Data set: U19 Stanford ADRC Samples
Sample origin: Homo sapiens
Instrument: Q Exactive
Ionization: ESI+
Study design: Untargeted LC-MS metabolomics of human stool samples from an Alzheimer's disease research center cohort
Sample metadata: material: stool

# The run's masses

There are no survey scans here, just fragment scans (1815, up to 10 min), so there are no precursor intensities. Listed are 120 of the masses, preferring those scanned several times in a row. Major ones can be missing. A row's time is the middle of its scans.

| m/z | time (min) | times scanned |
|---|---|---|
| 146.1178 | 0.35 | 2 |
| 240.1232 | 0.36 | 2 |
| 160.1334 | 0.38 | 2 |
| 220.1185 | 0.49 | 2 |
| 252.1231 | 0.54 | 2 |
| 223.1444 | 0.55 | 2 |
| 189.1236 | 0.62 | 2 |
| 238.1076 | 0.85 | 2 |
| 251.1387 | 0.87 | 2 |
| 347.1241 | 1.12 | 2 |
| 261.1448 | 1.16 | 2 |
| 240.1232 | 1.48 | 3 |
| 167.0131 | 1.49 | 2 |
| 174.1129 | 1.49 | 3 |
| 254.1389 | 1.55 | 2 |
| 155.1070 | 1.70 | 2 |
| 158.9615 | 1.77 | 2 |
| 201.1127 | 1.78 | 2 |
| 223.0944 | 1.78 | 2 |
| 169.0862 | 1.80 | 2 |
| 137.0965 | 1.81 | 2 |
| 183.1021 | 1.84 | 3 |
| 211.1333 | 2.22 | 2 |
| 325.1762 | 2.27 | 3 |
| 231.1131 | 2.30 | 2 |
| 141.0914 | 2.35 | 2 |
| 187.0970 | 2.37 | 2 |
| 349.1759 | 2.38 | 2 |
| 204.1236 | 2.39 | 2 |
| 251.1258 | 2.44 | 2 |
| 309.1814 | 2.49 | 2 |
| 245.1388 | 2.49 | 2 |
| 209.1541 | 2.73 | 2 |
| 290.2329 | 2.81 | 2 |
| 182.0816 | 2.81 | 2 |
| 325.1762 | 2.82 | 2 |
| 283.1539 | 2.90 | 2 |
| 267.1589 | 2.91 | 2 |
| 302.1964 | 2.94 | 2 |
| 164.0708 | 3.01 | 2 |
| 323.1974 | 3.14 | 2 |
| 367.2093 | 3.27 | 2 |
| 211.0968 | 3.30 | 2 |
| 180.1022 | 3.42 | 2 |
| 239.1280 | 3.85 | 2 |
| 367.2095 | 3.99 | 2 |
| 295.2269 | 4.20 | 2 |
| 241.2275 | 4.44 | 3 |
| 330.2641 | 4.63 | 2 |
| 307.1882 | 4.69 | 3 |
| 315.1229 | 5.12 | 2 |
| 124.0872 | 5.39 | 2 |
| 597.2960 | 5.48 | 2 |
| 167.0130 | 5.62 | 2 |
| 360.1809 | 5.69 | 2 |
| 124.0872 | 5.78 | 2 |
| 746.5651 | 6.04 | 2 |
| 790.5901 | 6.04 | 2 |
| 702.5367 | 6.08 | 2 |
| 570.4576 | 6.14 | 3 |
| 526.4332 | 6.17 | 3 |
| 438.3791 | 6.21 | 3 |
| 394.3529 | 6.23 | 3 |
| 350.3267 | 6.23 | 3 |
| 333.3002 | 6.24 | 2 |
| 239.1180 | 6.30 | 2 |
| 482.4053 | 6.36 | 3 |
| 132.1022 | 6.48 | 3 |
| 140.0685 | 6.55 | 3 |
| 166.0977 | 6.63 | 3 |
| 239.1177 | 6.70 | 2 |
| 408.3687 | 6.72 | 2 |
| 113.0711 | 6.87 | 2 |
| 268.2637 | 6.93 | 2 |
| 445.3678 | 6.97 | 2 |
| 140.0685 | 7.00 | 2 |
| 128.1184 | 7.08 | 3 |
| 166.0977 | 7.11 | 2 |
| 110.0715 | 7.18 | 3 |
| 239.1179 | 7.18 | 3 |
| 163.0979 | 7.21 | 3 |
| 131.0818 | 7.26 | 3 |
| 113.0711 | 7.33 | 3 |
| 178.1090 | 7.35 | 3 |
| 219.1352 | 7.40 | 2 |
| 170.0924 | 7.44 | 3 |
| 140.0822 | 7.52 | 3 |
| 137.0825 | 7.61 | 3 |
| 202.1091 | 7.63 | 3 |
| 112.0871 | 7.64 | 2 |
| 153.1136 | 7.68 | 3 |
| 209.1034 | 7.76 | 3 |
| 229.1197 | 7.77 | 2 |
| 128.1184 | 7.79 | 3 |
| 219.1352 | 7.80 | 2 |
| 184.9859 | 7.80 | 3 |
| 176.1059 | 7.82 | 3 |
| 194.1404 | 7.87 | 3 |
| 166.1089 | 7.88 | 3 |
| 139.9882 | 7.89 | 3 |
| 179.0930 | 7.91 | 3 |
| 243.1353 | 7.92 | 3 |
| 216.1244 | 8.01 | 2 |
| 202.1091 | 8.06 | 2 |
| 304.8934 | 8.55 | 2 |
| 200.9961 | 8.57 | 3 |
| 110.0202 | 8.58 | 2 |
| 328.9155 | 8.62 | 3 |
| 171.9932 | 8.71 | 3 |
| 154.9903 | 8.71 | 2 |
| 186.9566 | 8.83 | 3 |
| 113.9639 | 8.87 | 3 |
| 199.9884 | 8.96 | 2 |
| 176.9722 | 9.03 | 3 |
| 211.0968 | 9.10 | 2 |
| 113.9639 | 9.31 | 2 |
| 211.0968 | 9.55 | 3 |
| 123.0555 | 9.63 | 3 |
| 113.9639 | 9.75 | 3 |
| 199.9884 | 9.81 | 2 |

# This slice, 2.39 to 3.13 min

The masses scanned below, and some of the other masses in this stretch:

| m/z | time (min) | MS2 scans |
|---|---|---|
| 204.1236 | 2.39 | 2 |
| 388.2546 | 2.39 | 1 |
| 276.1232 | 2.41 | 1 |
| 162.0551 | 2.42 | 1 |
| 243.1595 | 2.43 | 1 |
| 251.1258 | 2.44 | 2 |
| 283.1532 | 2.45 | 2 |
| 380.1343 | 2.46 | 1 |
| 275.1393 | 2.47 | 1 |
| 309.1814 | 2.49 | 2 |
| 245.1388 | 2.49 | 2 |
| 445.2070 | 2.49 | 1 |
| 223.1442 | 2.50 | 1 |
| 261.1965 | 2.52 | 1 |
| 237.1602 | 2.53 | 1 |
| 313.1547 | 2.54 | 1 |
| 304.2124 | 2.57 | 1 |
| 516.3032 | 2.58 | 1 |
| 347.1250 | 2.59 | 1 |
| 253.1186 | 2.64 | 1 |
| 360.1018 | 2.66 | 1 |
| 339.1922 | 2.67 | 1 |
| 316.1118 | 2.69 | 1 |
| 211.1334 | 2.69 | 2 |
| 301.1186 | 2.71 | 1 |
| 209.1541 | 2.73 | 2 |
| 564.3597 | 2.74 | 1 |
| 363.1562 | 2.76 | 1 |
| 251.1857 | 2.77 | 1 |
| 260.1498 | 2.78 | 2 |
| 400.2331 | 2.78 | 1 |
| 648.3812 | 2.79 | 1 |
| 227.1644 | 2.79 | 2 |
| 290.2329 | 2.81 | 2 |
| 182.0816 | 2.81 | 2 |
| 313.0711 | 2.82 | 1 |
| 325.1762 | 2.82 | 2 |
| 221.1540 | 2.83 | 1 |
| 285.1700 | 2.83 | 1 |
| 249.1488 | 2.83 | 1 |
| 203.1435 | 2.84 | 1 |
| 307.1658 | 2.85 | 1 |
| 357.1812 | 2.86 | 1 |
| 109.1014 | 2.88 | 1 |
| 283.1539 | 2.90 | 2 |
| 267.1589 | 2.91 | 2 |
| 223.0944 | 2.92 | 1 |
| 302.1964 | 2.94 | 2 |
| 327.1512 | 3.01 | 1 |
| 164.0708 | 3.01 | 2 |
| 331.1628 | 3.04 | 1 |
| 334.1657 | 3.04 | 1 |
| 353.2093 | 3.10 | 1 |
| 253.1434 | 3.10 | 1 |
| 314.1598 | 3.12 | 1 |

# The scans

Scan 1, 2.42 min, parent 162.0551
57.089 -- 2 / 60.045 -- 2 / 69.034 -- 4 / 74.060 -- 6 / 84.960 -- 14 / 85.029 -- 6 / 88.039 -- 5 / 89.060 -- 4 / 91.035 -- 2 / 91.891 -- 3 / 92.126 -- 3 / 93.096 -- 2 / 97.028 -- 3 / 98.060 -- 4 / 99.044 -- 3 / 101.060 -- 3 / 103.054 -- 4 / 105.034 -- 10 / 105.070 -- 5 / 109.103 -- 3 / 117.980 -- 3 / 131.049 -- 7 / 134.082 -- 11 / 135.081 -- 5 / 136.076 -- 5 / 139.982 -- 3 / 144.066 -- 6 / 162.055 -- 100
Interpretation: Tentative composition C9H8NO2+.

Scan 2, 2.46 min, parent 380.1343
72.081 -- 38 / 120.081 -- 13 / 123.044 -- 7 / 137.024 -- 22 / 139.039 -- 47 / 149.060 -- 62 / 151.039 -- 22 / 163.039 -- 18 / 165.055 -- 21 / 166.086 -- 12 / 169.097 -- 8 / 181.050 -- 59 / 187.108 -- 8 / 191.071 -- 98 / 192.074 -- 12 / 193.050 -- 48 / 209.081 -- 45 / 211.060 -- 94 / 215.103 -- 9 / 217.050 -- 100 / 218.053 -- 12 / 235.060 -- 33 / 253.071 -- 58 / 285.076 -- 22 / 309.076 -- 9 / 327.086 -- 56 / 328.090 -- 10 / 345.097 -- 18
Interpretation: Composition C18H22NO8+; not identified further.
Peak formulas, by exact mass:
  m/z 123.044 C7H7O2+
  m/z 137.024 C7H5O3+
  m/z 139.039 C7H7O3+
  m/z 149.060 C9H9O2+
  m/z 151.039 C8H7O3+
  m/z 163.039 C9H7O3+
  m/z 165.055 C9H9O3+
  m/z 166.086 C9H12NO2+
  m/z 181.050 C9H9O4+
  m/z 191.071 C11H11O3+
  m/z 193.050 C10H9O4+
  m/z 209.081 C11H13O4+
  m/z 211.060 C10H11O5+
  m/z 217.050 C12H9O4+
  m/z 235.060 C12H11O5+
  m/z 253.071 C12H13O6+
  m/z 285.076 C16H13O5+
  m/z 309.076 C18H13O5+
  m/z 327.086 C18H15O6+
  m/z 345.097 C18H17O7+

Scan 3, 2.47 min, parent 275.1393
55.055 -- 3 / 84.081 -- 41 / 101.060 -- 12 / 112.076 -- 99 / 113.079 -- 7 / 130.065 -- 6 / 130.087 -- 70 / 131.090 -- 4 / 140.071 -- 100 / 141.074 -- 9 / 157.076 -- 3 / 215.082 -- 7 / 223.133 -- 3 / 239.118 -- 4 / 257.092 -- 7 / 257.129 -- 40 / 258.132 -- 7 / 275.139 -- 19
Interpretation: Composition C15H19N2O3+; not identified further.
Peak formulas, by exact mass:
  m/z 84.081 C5H10N+
  m/z 101.060 C5H9O2+
  m/z 112.076 C6H10NO+
  m/z 130.065 C9H8N+
  m/z 130.087 C6H12NO2+
  m/z 140.071 C7H10NO2+
  m/z 215.082 C12H11N2O2+
  m/z 239.118 C15H15N2O+
  m/z 257.129 C15H17N2O2+
  m/z 275.139 C15H19N2O3+ precursor

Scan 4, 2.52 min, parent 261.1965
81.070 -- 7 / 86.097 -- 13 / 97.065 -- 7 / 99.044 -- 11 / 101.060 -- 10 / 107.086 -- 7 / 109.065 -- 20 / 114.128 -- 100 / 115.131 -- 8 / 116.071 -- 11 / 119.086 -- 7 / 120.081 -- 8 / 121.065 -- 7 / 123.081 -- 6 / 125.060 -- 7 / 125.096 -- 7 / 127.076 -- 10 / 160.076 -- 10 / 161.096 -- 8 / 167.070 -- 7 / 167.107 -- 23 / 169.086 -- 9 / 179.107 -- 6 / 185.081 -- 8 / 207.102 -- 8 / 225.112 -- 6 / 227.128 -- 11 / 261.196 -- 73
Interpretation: Likely formula C16H24N2O ([M+H]+, ion C16H25N2O+).
Chance of each structure for C16H24N2O [M+H]+:
  Ropinirole, CCCN(CCC)CCc1cccc2c1CC(=O)N2: 0.24
  4-HO-DPT, CCCN(CCC)CCc1c[nH]c2cccc(O)c12: 0.07
  none of these: 0.69
Peak formulas, by exact mass:
  m/z 81.070 C6H9+
  m/z 86.097 C5H12N+
  m/z 97.065 C6H9O+
  m/z 107.086 C8H11+
  m/z 109.065 C7H9O+
  m/z 114.128 C7H16N+
  m/z 119.086 C9H11+
  m/z 120.081 C8H10N+
  m/z 121.065 C8H9O+
  m/z 123.081 C8H11O+
  m/z 125.096 C8H13O+
  m/z 160.076 C10H10NO+
  m/z 161.096 C11H13O+
  m/z 261.196 C16H25N2O+ precursor

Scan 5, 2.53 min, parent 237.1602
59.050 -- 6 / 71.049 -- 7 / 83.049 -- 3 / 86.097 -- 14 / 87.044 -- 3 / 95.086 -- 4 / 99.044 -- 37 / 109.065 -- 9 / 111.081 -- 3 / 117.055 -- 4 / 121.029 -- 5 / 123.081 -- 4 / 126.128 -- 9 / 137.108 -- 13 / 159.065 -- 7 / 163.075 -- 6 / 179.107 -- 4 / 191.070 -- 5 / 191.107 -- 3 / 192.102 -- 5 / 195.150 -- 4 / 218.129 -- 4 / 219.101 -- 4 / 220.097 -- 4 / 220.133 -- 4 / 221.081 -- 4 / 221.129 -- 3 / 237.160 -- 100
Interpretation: Tentative composition C13H21N2O2+.
Peak formulas, by exact mass:
  m/z 59.050 C3H7O+
  m/z 71.049 C4H7O+
  m/z 83.049 C5H7O+
  m/z 86.097 C5H12N+
  m/z 87.044 C4H7O2+
  m/z 95.086 C7H11+
  m/z 99.044 C5H7O2+
  m/z 109.065 C7H9O+
  m/z 111.081 C7H11O+
  m/z 121.029 C7H5O2+
  m/z 123.081 C8H11O+
  m/z 126.128 C8H16N+
  m/z 137.108 C8H13N2+
  m/z 163.075 C10H11O2+
  m/z 179.107 C11H15O2+
  m/z 191.107 C12H15O2+
  m/z 192.102 C11H14NO2+
  m/z 195.150 C11H19N2O+
  m/z 220.133 C13H18NO2+
  m/z 221.129 C12H17N2O2+
  m/z 237.160 C13H21N2O2+ precursor

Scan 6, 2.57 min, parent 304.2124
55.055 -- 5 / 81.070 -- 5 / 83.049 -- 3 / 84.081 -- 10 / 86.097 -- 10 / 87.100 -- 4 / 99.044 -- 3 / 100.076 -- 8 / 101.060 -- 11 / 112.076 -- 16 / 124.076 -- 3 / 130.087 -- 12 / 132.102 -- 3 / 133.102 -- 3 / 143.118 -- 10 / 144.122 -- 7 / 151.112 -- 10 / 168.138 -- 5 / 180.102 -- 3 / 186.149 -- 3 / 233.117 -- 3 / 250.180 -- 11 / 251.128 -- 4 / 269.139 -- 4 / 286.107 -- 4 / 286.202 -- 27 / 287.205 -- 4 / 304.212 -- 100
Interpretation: Likely formula C15H29NO5 ([M+H]+, ion C15H30NO5+).
Peak formulas, by exact mass:
  m/z 55.055 C4H7+
  m/z 81.070 C6H9+
  m/z 83.049 C5H7O+
  m/z 84.081 C5H10N+
  m/z 86.097 C5H12N+
  m/z 99.044 C5H7O2+
  m/z 100.076 C5H10NO+
  m/z 101.060 C5H9O2+
  m/z 112.076 C6H10NO+
  m/z 124.076 C7H10NO+
  m/z 130.087 C6H12NO2+
  m/z 132.102 C6H14NO2+
  m/z 133.102 C10H13+
  m/z 151.112 C10H15O+
  m/z 168.138 C10H18NO+
  m/z 186.149 C10H20NO2+
  m/z 250.180 C15H24NO2+
  m/z 286.202 C15H28NO4+
  m/z 304.212 C15H30NO5+ precursor

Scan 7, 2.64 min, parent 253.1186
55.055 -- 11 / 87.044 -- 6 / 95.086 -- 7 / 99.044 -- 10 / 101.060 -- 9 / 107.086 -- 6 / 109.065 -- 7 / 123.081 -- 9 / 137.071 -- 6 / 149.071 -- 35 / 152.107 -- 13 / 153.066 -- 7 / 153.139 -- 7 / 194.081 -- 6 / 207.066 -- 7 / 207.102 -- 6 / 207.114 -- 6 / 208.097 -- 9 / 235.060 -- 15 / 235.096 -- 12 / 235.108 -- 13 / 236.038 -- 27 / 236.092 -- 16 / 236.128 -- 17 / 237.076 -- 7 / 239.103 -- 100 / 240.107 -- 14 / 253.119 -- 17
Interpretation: Likely formula C12H16N2O4 ([M+H]+, ion C12H17N2O4+).
Peak formulas, by exact mass:
  m/z 55.055 C4H7+
  m/z 87.044 C4H7O2+
  m/z 95.086 C7H11+
  m/z 99.044 C5H7O2+
  m/z 101.060 C5H9O2+
  m/z 107.086 C8H11+
  m/z 109.065 C7H9O+
  m/z 123.081 C8H11O+
  m/z 137.071 C7H9N2O+
  m/z 149.071 C8H9N2O+
  m/z 152.107 C9H14NO+
  m/z 153.066 C7H9N2O2+
  m/z 153.139 C9H17N2+
  m/z 194.081 C10H12NO3+
  m/z 207.066 C11H11O4+
  m/z 207.114 C11H15N2O2+
  m/z 208.097 C11H14NO3+
  m/z 235.108 C12H15N2O3+
  m/z 236.092 C12H14NO4+
  m/z 239.103 C11H15N2O4+
  m/z 253.119 C12H17N2O4+ precursor

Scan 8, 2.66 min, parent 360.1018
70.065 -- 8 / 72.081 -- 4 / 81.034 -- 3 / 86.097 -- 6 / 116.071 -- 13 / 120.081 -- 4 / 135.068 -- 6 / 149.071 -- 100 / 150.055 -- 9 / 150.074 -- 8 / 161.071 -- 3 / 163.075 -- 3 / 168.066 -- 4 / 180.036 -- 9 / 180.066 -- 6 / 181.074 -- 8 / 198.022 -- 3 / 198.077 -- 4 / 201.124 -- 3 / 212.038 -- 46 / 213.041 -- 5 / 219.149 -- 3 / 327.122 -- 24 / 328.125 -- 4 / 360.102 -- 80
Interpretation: Tentative: Omeprazole sulfide 5-carboxylic acid (C17H17N3O4S, [M+H]+), c1(OC)ccc2[nH]c(SCc3ncc(C(=O)O)c(OC)c3C)nc2c1, or a close isomer.
Peak formulas, by exact mass:
  m/z 149.071 C8H9N2O+
  m/z 150.055 C8H8NO2+
  m/z 161.071 C9H9N2O+
  m/z 180.066 C9H10NO3+
  m/z 212.038 C9H10NO3S+
  m/z 327.122 C17H17N3O4+•
  m/z 360.102 C17H18N3O4S+ precursor

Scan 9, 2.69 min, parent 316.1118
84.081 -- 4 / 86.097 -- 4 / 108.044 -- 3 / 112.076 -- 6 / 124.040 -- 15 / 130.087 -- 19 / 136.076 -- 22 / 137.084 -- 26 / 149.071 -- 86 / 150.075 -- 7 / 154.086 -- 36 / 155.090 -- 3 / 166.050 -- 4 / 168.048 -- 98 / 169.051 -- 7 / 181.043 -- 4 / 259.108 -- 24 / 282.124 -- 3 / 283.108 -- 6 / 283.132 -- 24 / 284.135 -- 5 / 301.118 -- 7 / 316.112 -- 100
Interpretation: Formula C16H17N3O2S, ion [M+H]+. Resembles Omeprazole 4-desmethylthioether (COc1ccc2[nH]c(SCc3[nH]cc(C)c(=O)c3C)nc2c1) but not peak for peak; possibly an isomer. (Organoheterocyclic compounds / Benzimidazoles).
Peak formulas, by exact mass:
  m/z 136.076 C8H10NO+
  m/z 137.084 C8H11NO+•
  m/z 149.071 C8H9N2O+
  m/z 168.048 C8H10NOS+
  m/z 181.043 C8H9N2OS+
  m/z 282.124 C16H16N3O2+
  m/z 283.132 C16H17N3O2+•
  m/z 316.112 C16H18N3O2S+ precursor

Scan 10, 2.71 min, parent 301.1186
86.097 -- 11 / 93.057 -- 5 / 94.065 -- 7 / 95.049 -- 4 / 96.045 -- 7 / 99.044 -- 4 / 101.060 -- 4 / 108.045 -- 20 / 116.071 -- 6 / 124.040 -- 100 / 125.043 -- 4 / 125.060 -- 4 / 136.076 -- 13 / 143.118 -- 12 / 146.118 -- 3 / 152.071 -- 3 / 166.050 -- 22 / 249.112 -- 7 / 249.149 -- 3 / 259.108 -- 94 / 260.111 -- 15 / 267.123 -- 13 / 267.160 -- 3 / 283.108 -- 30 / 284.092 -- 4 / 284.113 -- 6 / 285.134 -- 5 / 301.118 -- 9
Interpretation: Likely formula C16H16N2O4 ([M+H]+, ion C16H17N2O4+). Likely class: Benzene and substituted derivatives.
Chance of each structure for C16H16N2O4 [M+H]+:
  N-[4-(5-acetamido-2-hydroxyphenoxy)phenyl]acetamide, CC(=O)Nc1ccc(Oc2cc(NC(C)=O)ccc2O)cc1: 0.17
  N-[4-(4-acetamido-2-hydroxyphenoxy)phenyl]acetamide, CC(=O)Nc1ccc(Oc2ccc(NC(C)=O)cc2O)cc1: 0.13
  CC(=O)Nc1ccc(Oc2ccc(NC(C)=O)c(O)c2)cc1 (in silico): 0.03
  none of these: 0.67
Peak formulas, by exact mass:
  m/z 94.065 C6H8N+
  m/z 96.045 C5H6NO+
  m/z 99.044 C5H7O2+
  m/z 108.045 C6H6NO+
  m/z 116.071 C5H10NO2+
  m/z 124.040 C6H6NO2+
  m/z 136.076 C8H10NO+
  m/z 166.050 C8H8NO3+
  m/z 259.108 C14H15N2O3+
  m/z 283.108 C16H15N2O3+
  m/z 301.118 C16H17N2O4+ precursor

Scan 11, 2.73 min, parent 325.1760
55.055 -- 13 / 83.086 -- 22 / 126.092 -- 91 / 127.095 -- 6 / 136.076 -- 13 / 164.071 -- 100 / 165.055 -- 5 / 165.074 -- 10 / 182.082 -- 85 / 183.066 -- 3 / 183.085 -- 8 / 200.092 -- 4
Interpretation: Tentative composition C16H25N2O5+.
Peak formulas, by exact mass:
  m/z 55.055 C4H7+
  m/z 83.086 C6H11+
  m/z 126.092 C7H12NO+
  m/z 136.076 C8H10NO+
  m/z 164.071 C9H10NO2+
  m/z 165.055 C9H9O3+
  m/z 182.082 C9H12NO3+

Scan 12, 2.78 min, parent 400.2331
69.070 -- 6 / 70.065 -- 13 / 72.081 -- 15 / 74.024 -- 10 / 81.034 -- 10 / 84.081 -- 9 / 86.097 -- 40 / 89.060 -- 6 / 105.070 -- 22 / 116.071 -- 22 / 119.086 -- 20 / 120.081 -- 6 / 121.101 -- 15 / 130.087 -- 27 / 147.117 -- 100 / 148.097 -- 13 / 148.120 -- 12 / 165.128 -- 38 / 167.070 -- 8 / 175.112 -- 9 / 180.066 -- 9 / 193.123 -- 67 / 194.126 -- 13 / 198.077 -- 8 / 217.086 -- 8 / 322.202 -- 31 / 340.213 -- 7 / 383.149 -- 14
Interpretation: Likely formula C20H33NO7 ([M+H]+, ion C20H34NO7+).
Peak formulas, by exact mass:
  m/z 69.070 C5H9+
  m/z 70.065 C4H8N+
  m/z 72.081 C4H10N+
  m/z 74.024 C2H4NO2+
  m/z 81.034 C5H5O+
  m/z 84.081 C5H10N+
  m/z 86.097 C5H12N+
  m/z 89.060 C4H9O2+
  m/z 105.070 C8H9+
  m/z 116.071 C5H10NO2+
  m/z 119.086 C9H11+
  m/z 120.081 C8H10N+
  m/z 121.101 C9H13+
  m/z 130.087 C6H12NO2+
  m/z 147.117 C11H15+
  m/z 148.097 C6H14NO3+
  m/z 165.128 C11H17O+
  m/z 167.070 C9H11O3+
  m/z 175.112 C12H15O+
  m/z 180.066 C9H10NO3+
  m/z 193.123 C12H17O2+
  m/z 198.077 C9H12NO4+
  m/z 217.086 C13H13O3+
  m/z 322.202 C18H28NO4+
  m/z 340.213 C18H30NO5+

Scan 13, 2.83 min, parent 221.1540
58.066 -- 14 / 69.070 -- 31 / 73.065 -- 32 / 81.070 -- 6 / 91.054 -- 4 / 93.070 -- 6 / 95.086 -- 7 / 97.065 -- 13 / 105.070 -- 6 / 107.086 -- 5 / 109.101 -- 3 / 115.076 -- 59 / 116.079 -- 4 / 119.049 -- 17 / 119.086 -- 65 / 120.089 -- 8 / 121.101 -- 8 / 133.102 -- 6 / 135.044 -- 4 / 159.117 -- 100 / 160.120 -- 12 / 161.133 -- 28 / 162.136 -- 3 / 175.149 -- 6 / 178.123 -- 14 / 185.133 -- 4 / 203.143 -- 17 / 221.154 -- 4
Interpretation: Composition C14H21O2+; not identified further.
Peak formulas, by exact mass:
  m/z 69.070 C5H9+
  m/z 73.065 C4H9O+
  m/z 81.070 C6H9+
  m/z 91.054 C7H7+
  m/z 93.070 C7H9+
  m/z 95.086 C7H11+
  m/z 97.065 C6H9O+
  m/z 105.070 C8H9+
  m/z 107.086 C8H11+
  m/z 115.076 C6H11O2+
  m/z 119.049 C8H7O+
  m/z 119.086 C9H11+
  m/z 121.101 C9H13+
  m/z 133.102 C10H13+
  m/z 159.117 C12H15+
  m/z 161.133 C12H17+
  m/z 175.149 C13H19+
  m/z 203.143 C14H19O+
  m/z 221.154 C14H21O2+ precursor

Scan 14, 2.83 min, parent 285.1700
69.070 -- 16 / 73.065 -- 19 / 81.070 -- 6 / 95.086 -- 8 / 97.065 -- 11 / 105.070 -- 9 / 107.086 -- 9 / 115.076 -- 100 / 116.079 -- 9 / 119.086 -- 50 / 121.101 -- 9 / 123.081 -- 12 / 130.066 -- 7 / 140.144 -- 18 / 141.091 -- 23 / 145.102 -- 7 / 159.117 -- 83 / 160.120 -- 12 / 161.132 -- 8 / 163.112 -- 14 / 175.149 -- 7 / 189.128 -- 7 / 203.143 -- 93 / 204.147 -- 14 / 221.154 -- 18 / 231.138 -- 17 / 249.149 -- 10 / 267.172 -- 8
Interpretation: Composition C15H25O5+; not identified further.
Peak formulas, by exact mass:
  m/z 69.070 C5H9+
  m/z 73.065 C4H9O+
  m/z 81.070 C6H9+
  m/z 95.086 C7H11+
  m/z 97.065 C6H9O+
  m/z 105.070 C8H9+
  m/z 107.086 C8H11+
  m/z 115.076 C6H11O2+
  m/z 119.086 C9H11+
  m/z 121.101 C9H13+
  m/z 123.081 C8H11O+
  m/z 141.091 C8H13O2+
  m/z 145.102 C11H13+
  m/z 159.117 C12H15+
  m/z 161.132 C12H17+
  m/z 163.112 C11H15O+
  m/z 175.149 C13H19+
  m/z 189.128 C13H17O+
  m/z 203.143 C14H19O+
  m/z 221.154 C14H21O2+
  m/z 231.138 C15H19O2+
  m/z 249.149 C15H21O3+

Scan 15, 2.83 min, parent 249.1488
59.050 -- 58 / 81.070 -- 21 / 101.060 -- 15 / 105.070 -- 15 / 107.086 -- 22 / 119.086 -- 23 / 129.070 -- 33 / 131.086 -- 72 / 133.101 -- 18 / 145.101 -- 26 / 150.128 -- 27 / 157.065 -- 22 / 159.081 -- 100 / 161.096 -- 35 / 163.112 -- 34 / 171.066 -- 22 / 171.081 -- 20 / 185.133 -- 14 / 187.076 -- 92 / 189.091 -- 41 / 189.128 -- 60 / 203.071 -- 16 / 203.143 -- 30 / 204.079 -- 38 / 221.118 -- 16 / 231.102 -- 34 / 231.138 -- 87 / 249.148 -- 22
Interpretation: Composition C15H21O3+; not identified further.
Peak formulas, by exact mass:
  m/z 59.050 C3H7O+
  m/z 81.070 C6H9+
  m/z 101.060 C5H9O2+
  m/z 105.070 C8H9+
  m/z 107.086 C8H11+
  m/z 119.086 C9H11+
  m/z 129.070 C10H9+
  m/z 131.086 C10H11+
  m/z 133.101 C10H13+
  m/z 145.101 C11H13+
  m/z 159.081 C11H11O+
  m/z 161.096 C11H13O+
  m/z 163.112 C11H15O+
  m/z 171.081 C12H11O+
  m/z 185.133 C14H17+
  m/z 187.076 C12H11O2+
  m/z 189.091 C12H13O2+
  m/z 189.128 C13H17O+
  m/z 203.143 C14H19O+
  m/z 221.118 C13H17O3+
  m/z 231.138 C15H19O2+
  m/z 249.148 C15H21O3+ precursor

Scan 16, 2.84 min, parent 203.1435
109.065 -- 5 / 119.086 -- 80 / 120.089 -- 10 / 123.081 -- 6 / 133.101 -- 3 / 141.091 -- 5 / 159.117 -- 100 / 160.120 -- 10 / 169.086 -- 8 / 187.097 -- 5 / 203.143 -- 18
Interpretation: Composition C14H19O+; not identified further.
Peak formulas, by exact mass:
  m/z 109.065 C7H9O+
  m/z 119.086 C9H11+
  m/z 123.081 C8H11O+
  m/z 159.117 C12H15+
  m/z 203.143 C14H19O+ precursor

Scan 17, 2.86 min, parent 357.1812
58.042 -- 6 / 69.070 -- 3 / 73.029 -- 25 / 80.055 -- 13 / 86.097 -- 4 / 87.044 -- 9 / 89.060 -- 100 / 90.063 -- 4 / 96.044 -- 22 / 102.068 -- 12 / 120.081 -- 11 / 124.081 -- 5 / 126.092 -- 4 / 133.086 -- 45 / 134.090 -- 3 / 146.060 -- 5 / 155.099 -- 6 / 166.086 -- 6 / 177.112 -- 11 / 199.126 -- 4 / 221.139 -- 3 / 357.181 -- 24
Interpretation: Likely formula C20H24N2O4 ([M+H]+, ion C20H25N2O4+). Likely class: Carboxylic acids and derivatives. A better scan would help confirm this.
Peak formulas, by exact mass:
  m/z 73.029 C3H5O2+
  m/z 86.097 C5H12N+
  m/z 87.044 C4H7O2+
  m/z 96.044 C5H6NO+
  m/z 120.081 C8H10N+
  m/z 146.060 C9H8NO+
  m/z 166.086 C9H12NO2+
  m/z 357.181 C20H25N2O4+ precursor

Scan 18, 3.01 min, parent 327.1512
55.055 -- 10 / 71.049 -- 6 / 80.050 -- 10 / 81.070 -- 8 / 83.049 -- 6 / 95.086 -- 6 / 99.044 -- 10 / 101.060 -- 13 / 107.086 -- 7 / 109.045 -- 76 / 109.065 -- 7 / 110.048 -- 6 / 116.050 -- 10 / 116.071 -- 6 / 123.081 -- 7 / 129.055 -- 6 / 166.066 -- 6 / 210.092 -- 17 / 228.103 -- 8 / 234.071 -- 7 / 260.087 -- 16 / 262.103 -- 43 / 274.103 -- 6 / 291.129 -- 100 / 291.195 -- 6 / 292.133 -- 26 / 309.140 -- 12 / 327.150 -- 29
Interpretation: [M+H]+ of C19H19FN2O2; a weak lead is N#Cc1ccc2c(c1)COC2(CCCNCO)c1ccc(F)cc1 or something close to it. Likely class: Benzene and substituted derivatives.
Chance of each structure for C19H19FN2O2 [M+H]+:
  N#Cc1ccc2c(c1)COC2(CCCNCO)c1ccc(F)cc1: 0.32
  CN(O)CCCC1(c2ccc(F)cc2)OCc2cc(C#N)ccc21 (in silico): 0.06
  none of these: 0.62
Peak formulas, by exact mass:
  m/z 55.055 C4H7+
  m/z 71.049 C4H7O+
  m/z 80.050 C5H6N+
  m/z 81.070 C6H9+
  m/z 83.049 C5H7O+
  m/z 95.086 C7H11+
  m/z 99.044 C5H7O2+
  m/z 101.060 C5H9O2+
  m/z 107.086 C8H11+
  m/z 109.045 C7H6F+
  m/z 109.065 C7H9O+
  m/z 116.050 C8H6N+
  m/z 116.071 C5H10NO2+
  m/z 123.081 C8H11O+
  m/z 210.092 C14H12NO+
  m/z 228.103 C14H14NO2+
  m/z 234.071 C16H9FN+
  m/z 260.087 C18H11FN+
  m/z 262.103 C18H13FN+
  m/z 274.103 C19H13FN+
  m/z 291.129 C19H16FN2+
  m/z 309.140 C19H18FN2O+
  m/z 327.150 C19H20FN2O2+ precursor

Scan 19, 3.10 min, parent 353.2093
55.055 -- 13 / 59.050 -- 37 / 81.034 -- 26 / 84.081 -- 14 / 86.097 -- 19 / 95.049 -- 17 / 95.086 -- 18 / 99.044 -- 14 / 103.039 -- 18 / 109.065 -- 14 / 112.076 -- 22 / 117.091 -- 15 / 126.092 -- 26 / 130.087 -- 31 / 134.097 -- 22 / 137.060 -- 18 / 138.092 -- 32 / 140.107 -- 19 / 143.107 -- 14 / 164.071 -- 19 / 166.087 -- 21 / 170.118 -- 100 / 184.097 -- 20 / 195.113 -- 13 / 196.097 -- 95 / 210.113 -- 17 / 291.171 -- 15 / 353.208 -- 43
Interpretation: Tentative composition C18H29N2O5+. A better scan would help confirm this.
Chance of each structure for C18H25NO5 [M+NH4]+:
  Senecionine, CC=C1CC(C)C(C)(O)C(=O)OCC2=CCN3CCC(OC1=O)C23: 0.24
  Senecivernine, C=C1C(=O)OC2CCN3CC=C(COC(=O)C(C)(O)C(C)C1C)C23: 0.04
  retroisosenine, CC1CC2(C)CC(=O)OC3CCN4CC=C(COC(=O)C1(C)O2)C34: 0.03
  Dororenine, CC1=CC(=O)OC2CCN3CC=C(COC(=O)C(C)(O)C(C)C1)C23: 0.03
  none of these: 0.66
Peak formulas, by exact mass:
  m/z 55.055 C4H7+
  m/z 59.050 C3H7O+
  m/z 81.034 C5H5O+
  m/z 84.081 C5H10N+
  m/z 86.097 C5H12N+
  m/z 95.049 C6H7O+
  m/z 95.086 C7H11+
  m/z 99.044 C5H7O2+
  m/z 103.039 C4H7O3+
  m/z 109.065 C7H9O+
  m/z 112.076 C6H10NO+
  m/z 117.091 C6H13O2+
  m/z 126.092 C7H12NO+
  m/z 130.087 C6H12NO2+
  m/z 134.097 C9H12N+
  m/z 137.060 C8H9O2+
  m/z 138.092 C8H12NO+
  m/z 140.107 C8H14NO+
  m/z 143.107 C8H15O2+
  m/z 164.071 C9H10NO2+
  m/z 166.087 C9H12NO2+
  m/z 170.118 C9H16NO2+
  m/z 184.097 C9H14NO3+
  m/z 195.113 C10H15N2O2+
  m/z 196.097 C10H14NO3+
  m/z 210.113 C11H16NO3+
  m/z 291.171 C16H23N2O3+
  m/z 353.208 C18H29N2O5+ precursor

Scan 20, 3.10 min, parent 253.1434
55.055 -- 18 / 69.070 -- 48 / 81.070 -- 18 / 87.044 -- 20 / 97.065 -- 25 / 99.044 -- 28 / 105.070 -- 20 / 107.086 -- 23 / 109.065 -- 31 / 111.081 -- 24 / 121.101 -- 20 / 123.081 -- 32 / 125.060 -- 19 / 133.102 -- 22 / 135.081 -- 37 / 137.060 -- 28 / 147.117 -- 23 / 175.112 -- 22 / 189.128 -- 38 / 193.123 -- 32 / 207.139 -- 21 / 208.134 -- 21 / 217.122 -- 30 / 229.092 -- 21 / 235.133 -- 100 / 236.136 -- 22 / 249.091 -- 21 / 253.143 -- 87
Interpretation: Composition C14H21O4+; not identified further.
Peak formulas, by exact mass:
  m/z 55.055 C4H7+
  m/z 69.070 C5H9+
  m/z 81.070 C6H9+
  m/z 87.044 C4H7O2+
  m/z 97.065 C6H9O+
  m/z 99.044 C5H7O2+
  m/z 105.070 C8H9+
  m/z 107.086 C8H11+
  m/z 109.065 C7H9O+
  m/z 111.081 C7H11O+
  m/z 121.101 C9H13+
  m/z 123.081 C8H11O+
  m/z 125.060 C7H9O2+
  m/z 133.102 C10H13+
  m/z 135.081 C9H11O+
  m/z 137.060 C8H9O2+
  m/z 147.117 C11H15+
  m/z 175.112 C12H15O+
  m/z 189.128 C13H17O+
  m/z 193.123 C12H17O2+
  m/z 207.139 C13H19O2+
  m/z 217.122 C14H17O2+
  m/z 235.133 C14H19O3+
  m/z 253.143 C14H21O4+ precursor

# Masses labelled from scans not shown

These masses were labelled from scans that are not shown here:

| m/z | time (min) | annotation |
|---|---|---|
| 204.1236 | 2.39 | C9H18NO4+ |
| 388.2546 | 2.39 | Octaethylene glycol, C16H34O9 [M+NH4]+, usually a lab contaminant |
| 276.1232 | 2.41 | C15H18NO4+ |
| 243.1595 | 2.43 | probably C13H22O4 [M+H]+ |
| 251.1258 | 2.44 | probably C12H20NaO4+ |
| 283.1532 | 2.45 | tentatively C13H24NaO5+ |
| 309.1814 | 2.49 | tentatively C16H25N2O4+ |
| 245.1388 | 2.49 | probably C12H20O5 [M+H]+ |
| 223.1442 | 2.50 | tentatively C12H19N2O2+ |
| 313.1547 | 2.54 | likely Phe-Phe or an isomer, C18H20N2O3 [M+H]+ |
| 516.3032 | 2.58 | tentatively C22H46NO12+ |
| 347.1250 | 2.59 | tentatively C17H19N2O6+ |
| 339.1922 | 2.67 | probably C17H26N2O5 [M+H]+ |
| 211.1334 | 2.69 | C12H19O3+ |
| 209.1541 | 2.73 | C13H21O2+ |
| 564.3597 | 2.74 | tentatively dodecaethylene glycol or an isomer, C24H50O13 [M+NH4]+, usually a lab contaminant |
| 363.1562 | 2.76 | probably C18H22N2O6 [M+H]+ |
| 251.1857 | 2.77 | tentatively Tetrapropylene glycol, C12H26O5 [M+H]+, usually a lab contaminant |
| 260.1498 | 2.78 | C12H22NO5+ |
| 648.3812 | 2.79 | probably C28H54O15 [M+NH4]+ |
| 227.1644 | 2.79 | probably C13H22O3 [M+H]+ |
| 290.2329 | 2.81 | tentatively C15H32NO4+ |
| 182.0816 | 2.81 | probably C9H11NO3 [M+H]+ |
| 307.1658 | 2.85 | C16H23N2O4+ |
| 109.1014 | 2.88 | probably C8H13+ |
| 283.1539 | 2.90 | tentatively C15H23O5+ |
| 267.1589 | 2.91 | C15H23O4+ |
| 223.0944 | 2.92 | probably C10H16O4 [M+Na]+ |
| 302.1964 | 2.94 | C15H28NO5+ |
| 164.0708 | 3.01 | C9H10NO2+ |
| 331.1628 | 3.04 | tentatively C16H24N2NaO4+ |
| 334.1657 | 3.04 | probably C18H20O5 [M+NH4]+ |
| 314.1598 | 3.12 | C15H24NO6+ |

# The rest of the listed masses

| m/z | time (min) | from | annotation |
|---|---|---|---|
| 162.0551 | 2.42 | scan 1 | tentatively C9H8NO2+ |
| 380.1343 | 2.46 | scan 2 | C18H22NO8+ |
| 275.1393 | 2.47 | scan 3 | C15H19N2O3+ |
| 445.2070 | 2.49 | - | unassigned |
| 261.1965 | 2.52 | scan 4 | probably C16H24N2O [M+H]+ |
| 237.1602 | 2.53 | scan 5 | tentatively C13H21N2O2+ |
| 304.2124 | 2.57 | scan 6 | probably C15H29NO5 [M+H]+ |
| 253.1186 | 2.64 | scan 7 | probably C12H16N2O4 [M+H]+ |
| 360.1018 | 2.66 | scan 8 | tentatively Omeprazole sulfide 5-carboxylic acid or an isomer, C17H17N3O4S [M+H]+ |
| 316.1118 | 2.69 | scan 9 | tentatively Omeprazole 4-desmethylthioether or an isomer, C16H17N3O2S [M+H]+ |
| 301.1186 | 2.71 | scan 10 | probably C16H16N2O4 [M+H]+ |
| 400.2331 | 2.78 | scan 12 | probably C20H33NO7 [M+H]+ |
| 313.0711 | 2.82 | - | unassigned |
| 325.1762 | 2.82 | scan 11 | tentatively C16H25N2O5+ |
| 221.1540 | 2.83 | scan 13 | C14H21O2+ |
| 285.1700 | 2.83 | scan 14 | C15H25O5+ |
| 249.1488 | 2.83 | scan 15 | C15H21O3+ |
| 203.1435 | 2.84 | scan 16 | C14H19O+ |
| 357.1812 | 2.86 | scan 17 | probably C20H24N2O4 [M+H]+ |
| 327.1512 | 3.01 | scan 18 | tentatively N#Cc1ccc2c(c1)COC2(CCCNCO)c1ccc(F)cc1 or an isomer, C19H19FN2O2 [M+H]+ |
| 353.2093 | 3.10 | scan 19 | tentatively C18H29N2O5+ |
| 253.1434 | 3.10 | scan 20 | C14H21O4+ |